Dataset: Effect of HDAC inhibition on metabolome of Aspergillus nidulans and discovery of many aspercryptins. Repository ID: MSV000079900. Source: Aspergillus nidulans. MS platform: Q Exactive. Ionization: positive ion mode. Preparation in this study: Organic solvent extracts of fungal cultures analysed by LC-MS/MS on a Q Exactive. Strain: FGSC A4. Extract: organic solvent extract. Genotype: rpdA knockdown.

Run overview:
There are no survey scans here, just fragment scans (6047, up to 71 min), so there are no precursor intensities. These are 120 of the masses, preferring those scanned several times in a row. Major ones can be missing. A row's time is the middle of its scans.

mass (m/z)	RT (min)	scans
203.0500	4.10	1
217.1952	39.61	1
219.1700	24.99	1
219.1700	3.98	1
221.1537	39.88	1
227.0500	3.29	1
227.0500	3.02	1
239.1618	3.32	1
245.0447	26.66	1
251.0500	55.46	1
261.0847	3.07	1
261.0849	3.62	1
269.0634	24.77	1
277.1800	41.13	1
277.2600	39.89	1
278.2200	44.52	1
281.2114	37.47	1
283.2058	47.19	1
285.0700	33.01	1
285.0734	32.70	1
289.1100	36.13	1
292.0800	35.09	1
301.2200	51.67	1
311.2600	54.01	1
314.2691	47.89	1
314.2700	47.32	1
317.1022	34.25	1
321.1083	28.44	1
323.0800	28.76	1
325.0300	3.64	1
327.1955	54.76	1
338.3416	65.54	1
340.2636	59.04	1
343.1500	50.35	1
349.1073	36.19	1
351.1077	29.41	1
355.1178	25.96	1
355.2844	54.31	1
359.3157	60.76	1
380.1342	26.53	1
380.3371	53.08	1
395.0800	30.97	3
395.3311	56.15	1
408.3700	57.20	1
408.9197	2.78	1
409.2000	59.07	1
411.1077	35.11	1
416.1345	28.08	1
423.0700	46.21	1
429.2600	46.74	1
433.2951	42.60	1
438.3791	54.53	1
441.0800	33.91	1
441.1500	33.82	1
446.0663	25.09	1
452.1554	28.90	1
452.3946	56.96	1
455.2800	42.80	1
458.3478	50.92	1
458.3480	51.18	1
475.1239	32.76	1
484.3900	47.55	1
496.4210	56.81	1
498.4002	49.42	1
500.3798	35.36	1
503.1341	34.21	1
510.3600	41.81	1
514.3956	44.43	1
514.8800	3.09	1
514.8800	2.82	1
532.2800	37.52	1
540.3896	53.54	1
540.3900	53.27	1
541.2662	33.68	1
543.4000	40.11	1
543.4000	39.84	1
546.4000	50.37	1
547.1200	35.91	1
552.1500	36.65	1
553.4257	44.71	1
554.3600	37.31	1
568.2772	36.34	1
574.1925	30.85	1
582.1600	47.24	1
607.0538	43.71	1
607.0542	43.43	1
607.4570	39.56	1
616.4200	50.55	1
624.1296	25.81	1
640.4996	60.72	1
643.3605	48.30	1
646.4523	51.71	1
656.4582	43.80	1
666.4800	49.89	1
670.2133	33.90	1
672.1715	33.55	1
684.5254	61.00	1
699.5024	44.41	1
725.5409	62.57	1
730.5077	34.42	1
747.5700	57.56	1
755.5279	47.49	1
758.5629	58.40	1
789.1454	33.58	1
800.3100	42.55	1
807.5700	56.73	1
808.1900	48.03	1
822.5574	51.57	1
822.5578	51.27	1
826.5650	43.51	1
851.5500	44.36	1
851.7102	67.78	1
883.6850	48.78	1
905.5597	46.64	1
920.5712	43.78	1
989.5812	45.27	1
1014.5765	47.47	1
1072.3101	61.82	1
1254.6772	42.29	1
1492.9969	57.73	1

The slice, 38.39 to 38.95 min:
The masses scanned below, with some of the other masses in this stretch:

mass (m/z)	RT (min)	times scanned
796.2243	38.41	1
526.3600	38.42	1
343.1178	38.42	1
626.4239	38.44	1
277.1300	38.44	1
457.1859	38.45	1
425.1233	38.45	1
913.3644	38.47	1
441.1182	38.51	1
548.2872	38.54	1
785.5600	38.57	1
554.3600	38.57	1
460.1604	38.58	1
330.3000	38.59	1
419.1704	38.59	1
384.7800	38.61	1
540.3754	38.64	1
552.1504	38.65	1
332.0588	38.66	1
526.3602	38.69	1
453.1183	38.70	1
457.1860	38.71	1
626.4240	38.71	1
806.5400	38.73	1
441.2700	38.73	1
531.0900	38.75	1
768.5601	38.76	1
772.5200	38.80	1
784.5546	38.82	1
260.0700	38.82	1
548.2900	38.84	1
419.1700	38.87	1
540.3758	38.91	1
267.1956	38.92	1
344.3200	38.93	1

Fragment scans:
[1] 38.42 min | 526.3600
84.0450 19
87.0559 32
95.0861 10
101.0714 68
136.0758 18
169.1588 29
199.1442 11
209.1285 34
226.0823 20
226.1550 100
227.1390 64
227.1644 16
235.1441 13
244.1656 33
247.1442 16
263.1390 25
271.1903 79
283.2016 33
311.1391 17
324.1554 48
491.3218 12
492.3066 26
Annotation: Likely formula C26H47N5O6 ([M+H]+, ion C26H48N5O6+).

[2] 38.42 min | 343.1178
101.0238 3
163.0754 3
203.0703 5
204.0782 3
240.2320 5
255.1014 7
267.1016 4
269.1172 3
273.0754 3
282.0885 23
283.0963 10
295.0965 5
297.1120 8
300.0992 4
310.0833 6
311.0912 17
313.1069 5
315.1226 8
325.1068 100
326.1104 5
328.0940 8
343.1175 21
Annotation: Likely formula C19H18O6 ([M+H]+, ion C19H19O6+).

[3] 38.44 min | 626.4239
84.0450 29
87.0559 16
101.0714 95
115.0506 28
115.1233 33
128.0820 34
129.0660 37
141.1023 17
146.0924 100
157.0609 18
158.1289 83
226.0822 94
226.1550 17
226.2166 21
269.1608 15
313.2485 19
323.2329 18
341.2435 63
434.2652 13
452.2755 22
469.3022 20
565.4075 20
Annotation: By mass alone: 158.1289 C7H16N3O+, 146.0924 C5H12N3O2+, 129.0660 C5H9N2O2+, 128.0820 C5H10N3O+, 101.0714 C4H9N2O+.

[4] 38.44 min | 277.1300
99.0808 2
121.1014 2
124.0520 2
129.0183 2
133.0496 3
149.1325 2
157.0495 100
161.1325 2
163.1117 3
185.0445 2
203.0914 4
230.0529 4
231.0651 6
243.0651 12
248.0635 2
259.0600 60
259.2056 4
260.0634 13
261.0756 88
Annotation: [M+H]+ of C12H20O7; a weak lead is Triethyl citrate, CCOC(=O)CC(O)(CC(=O)OCC)C(=O)OCC or something close to it. Some main peaks are unassigned, so the spectrum may be mixed.

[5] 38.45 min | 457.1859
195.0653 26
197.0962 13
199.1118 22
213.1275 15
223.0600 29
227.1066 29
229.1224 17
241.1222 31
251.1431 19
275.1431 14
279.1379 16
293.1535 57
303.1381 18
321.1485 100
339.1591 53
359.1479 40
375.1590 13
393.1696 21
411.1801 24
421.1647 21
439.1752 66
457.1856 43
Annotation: Composition C25H29O8+; not identified further.
Candidates for C25H28O8 [M+H]+, with the chance of each:
Brasilianoid I, C=C1C2(C)OC(=O)C3(O)C(C)OC(=O)C13C1(C)CCC3(C=CC(=O)OC3(C)C)C(C)=C1C2=O 0.11
Dehydroaustinol, C=C1C2(C=CC(=O)OC2(C)C)CCC2(C)C13OC14C(=O)OC(C)(C(=C)C12C(=O)OC4C)C3O 0.08
not listed 0.81

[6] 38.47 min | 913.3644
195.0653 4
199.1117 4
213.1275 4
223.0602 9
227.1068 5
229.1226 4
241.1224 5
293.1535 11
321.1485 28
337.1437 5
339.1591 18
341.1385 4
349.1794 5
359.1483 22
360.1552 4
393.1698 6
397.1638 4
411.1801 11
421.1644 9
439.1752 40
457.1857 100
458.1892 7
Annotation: Assigned product ions: 457.1857 C25H29O8+, 439.1752 C25H27O7+, 339.1591 C21H23O4+, 321.1485 C21H21O3+. Composition C50H57O16+; not identified further.

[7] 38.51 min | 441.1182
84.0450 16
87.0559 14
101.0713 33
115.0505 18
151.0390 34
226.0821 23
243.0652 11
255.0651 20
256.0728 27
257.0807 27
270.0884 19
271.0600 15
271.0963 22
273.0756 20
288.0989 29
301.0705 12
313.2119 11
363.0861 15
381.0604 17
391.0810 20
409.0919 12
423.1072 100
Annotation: Fragments: 381.0604 C20H13O8+, 257.0807 C15H13O4+, 255.0651 C15H11O4+, 151.0390 C8H7O3+. Likely formula C23H20O9 ([M+H]+, ion C23H21O9+).

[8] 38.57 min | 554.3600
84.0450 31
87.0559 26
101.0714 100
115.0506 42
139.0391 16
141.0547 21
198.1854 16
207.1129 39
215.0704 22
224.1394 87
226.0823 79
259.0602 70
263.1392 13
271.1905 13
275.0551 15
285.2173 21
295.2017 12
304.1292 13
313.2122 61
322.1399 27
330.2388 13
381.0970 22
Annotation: By mass alone: 141.0547 C7H9O3+, 115.0506 C4H7N2O2+, 101.0714 C4H9N2O+, 87.0559 C3H7N2O+, 84.0450 C4H6NO+. Commonly read as 84.0450 (glutamate or glutamine fragment), though other structures fit.

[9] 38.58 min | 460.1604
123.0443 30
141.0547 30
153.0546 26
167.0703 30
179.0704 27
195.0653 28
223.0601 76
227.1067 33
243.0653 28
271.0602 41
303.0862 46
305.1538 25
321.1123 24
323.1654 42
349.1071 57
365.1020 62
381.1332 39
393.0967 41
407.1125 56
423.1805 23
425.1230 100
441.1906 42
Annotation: Likely formula C23H22O9 ([M+NH4]+, ion C23H26NO9+).

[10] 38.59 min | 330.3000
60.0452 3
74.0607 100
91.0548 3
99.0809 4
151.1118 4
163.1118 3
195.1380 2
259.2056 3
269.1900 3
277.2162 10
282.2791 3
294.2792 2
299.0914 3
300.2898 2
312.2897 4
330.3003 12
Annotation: Composition C19H40NO3+; not identified further.

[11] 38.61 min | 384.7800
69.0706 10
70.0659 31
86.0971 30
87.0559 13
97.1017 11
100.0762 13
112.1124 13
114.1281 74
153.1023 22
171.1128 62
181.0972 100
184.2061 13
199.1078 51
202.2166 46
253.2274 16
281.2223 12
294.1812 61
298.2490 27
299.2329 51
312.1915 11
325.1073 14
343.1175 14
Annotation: By mass alone: 114.1281 C7H16N+, 100.0762 C5H10NO+, 87.0559 C3H7N2O+, 86.0971 C5H12N+, 70.0659 C4H8N+. Commonly read as 86.0971 (leucine or isoleucine immonium), 70.0659 (proline immonium), though other structures fit.

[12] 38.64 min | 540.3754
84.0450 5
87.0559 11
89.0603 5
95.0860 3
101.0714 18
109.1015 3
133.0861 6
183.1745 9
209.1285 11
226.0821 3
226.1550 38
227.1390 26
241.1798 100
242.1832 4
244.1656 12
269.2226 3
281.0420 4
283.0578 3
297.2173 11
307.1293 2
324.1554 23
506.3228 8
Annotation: [M+H]+ of C27H49N5O6; a weak lead is CCCCCCCCCCCC(=O)NC(CC(N)=O)C(=O)NC(CCC(N)=O)C(=O)NC(C=O)CC(C)C or something close to it. Likely class: Carboxylic acids and derivatives.

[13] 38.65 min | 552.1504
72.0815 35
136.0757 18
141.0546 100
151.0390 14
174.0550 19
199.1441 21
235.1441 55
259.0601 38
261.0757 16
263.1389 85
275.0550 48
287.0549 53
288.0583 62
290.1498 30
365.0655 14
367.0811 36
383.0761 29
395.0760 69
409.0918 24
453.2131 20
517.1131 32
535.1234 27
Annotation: Composition C28H26NO11+; not identified further.

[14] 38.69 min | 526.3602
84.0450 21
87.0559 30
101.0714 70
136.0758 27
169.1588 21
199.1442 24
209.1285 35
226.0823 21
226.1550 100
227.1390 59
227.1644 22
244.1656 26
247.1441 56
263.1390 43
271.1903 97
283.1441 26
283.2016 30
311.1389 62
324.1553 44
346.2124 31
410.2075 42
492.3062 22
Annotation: Likely formula C26H47N5O6 ([M+H]+, ion C26H48N5O6+).

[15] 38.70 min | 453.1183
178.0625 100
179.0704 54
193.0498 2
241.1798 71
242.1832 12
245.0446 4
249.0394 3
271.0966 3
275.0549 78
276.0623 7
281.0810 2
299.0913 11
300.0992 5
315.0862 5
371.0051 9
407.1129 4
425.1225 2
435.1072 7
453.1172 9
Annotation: Likely formula C24H20O9 ([M+H]+, ion C24H21O9+).

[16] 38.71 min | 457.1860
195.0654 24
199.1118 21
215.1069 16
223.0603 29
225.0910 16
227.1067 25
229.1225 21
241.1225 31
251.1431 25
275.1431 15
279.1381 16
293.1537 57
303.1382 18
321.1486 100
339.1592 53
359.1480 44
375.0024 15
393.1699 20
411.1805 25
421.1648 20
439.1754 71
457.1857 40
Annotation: Probably not a sample metabolite as such: calcium adduct ion, CaC16H35NO11+.

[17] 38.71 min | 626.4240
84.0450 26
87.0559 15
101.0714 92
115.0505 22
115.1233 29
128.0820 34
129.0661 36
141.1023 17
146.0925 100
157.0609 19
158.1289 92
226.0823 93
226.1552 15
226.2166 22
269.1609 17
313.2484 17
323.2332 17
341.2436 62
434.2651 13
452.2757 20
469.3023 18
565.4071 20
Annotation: By mass alone: 158.1289 C7H16N3O+, 146.0925 C5H12N3O2+, 129.0661 C5H9N2O2+, 128.0820 C5H10N3O+, 101.0714 C4H9N2O+.

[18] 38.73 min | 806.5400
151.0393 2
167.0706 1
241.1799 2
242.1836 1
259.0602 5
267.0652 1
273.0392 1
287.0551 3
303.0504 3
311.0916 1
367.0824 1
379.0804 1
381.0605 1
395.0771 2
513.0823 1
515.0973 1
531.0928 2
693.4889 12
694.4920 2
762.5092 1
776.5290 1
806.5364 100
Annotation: Not annotated.

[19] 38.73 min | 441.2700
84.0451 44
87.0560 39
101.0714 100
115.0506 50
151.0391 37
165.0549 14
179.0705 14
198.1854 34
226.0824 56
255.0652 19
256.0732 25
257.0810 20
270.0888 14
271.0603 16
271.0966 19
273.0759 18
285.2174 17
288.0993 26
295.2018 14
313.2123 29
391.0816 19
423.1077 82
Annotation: By mass alone: 115.0506 C4H7N2O2+, 101.0714 C4H9N2O+, 87.0560 C3H7N2O+, 84.0451 C4H6NO+. Commonly read as 84.0451 (glutamate or glutamine fragment), though other structures fit.

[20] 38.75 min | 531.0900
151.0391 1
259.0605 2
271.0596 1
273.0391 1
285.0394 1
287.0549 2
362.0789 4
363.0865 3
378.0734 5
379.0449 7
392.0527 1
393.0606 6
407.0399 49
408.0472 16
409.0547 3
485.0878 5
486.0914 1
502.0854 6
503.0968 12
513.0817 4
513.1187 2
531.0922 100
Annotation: Losses from the precursor: CO to 503.0968. Candidate ion formulas, none certain: C22H24ClO13+, score 0.33.

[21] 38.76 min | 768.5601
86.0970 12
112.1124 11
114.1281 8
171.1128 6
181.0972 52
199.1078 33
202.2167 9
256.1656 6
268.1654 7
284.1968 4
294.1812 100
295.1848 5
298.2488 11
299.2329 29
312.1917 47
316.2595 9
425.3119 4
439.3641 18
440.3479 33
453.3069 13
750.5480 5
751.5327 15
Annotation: By mass alone: 114.1281 C7H16N+, 112.1124 C7H14N+, 86.0970 C5H12N+.

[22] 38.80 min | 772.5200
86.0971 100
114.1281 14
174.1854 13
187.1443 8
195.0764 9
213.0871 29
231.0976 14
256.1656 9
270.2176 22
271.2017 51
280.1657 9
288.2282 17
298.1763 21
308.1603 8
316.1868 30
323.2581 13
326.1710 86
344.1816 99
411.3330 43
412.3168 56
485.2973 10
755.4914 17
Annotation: By mass alone: 174.1854 C10H24NO+, 114.1281 C7H16N+, 86.0971 C5H12N+.

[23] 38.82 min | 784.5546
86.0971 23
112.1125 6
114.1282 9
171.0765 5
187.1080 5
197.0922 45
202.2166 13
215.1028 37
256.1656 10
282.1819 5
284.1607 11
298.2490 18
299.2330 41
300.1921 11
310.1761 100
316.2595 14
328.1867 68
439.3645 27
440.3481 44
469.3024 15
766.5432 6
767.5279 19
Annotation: By mass alone: 114.1282 C7H16N+, 112.1125 C7H14N+, 86.0971 C5H12N+.

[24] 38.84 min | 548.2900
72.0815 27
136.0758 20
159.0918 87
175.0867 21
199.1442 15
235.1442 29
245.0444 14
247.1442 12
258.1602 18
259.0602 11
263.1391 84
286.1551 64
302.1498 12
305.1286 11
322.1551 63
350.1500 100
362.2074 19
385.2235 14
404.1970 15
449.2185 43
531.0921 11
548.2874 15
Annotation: By mass alone: 159.0918 C10H11N2+, 136.0758 C8H10NO+, 72.0815 C4H10N+. Commonly read as 159.0918 (tryptophan immonium), 136.0758 (tyrosine immonium), though other structures fit. Candidate ion formulas, none certain: C27H42N5O5S+, score 0.11.

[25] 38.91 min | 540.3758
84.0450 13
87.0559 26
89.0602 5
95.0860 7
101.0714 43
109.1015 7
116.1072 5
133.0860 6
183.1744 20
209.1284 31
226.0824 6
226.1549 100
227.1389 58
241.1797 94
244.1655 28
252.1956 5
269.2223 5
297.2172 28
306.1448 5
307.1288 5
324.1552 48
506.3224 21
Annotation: [M+H]+ of C27H49N5O6; a weak lead is CCCCCCCCCCCC(=O)NC(CC(N)=O)C(=O)NC(CCC(N)=O)C(=O)NC(C=O)CC(C)C or something close to it. Likely class: Carboxylic acids and derivatives.

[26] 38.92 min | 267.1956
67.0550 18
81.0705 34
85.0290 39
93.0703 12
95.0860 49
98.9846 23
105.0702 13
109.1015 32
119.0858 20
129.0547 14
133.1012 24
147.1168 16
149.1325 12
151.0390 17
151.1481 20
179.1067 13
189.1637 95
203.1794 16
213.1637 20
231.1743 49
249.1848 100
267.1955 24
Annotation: Composition C16H27O3+; not identified further.

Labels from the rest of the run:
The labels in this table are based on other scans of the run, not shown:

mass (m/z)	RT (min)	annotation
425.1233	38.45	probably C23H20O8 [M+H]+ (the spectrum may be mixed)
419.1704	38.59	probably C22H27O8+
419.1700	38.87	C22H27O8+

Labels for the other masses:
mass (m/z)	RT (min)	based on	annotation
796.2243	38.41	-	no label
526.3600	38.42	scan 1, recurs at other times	probably C26H47N5O6 [M+H]+ (perhaps background, or a peak's tail)
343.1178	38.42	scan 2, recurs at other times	probably C19H18O6 [M+H]+ (perhaps background, or a peak's tail)
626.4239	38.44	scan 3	no label
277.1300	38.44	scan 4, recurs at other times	tentatively Triethyl citrate or an isomer, C12H20O7 [M+H]+ (the spectrum may be mixed), usually a lab contaminant (perhaps background, or a peak's tail)
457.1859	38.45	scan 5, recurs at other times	C25H29O8+ (perhaps background, or a peak's tail)
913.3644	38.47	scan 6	C50H57O16+
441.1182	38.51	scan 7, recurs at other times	probably C23H20O9 [M+H]+ (perhaps background, or a peak's tail)
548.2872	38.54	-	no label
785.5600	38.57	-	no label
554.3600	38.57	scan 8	no label
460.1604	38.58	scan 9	probably C23H22O9 [M+NH4]+
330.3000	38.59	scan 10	C19H40NO3+
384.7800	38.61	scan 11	no label
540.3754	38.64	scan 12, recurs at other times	tentatively CCCCCCCCCCCC(=O)NC(CC(N)=O)C(=O)NC(CCC(N)=O)C(=O)NC(C=O)CC(C)C or an isomer, C27H49N5O6 [M+H]+ (perhaps background, or a peak's tail)
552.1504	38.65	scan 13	C28H26NO11+
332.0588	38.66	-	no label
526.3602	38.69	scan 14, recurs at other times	probably C26H47N5O6 [M+H]+ (perhaps background, or a peak's tail)
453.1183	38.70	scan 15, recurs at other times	probably C24H20O9 [M+H]+ (perhaps background, or a peak's tail)
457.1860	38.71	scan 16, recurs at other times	probably a calcium adduct ion (perhaps background, or a peak's tail)
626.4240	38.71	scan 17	no label
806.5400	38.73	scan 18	no label
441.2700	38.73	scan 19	no label
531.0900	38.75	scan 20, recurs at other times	no label (perhaps background, or a peak's tail)
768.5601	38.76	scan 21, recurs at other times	no label (perhaps background, or a peak's tail)
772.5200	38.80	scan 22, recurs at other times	no label (perhaps background, or a peak's tail)
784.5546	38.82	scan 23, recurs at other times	no label (perhaps background, or a peak's tail)
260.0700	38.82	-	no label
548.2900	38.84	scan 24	no label
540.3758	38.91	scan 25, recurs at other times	tentatively CCCCCCCCCCCC(=O)NC(CC(N)=O)C(=O)NC(CCC(N)=O)C(=O)NC(C=O)CC(C)C or an isomer, C27H49N5O6 [M+H]+ (perhaps background, or a peak's tail)
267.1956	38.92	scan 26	C16H27O3+
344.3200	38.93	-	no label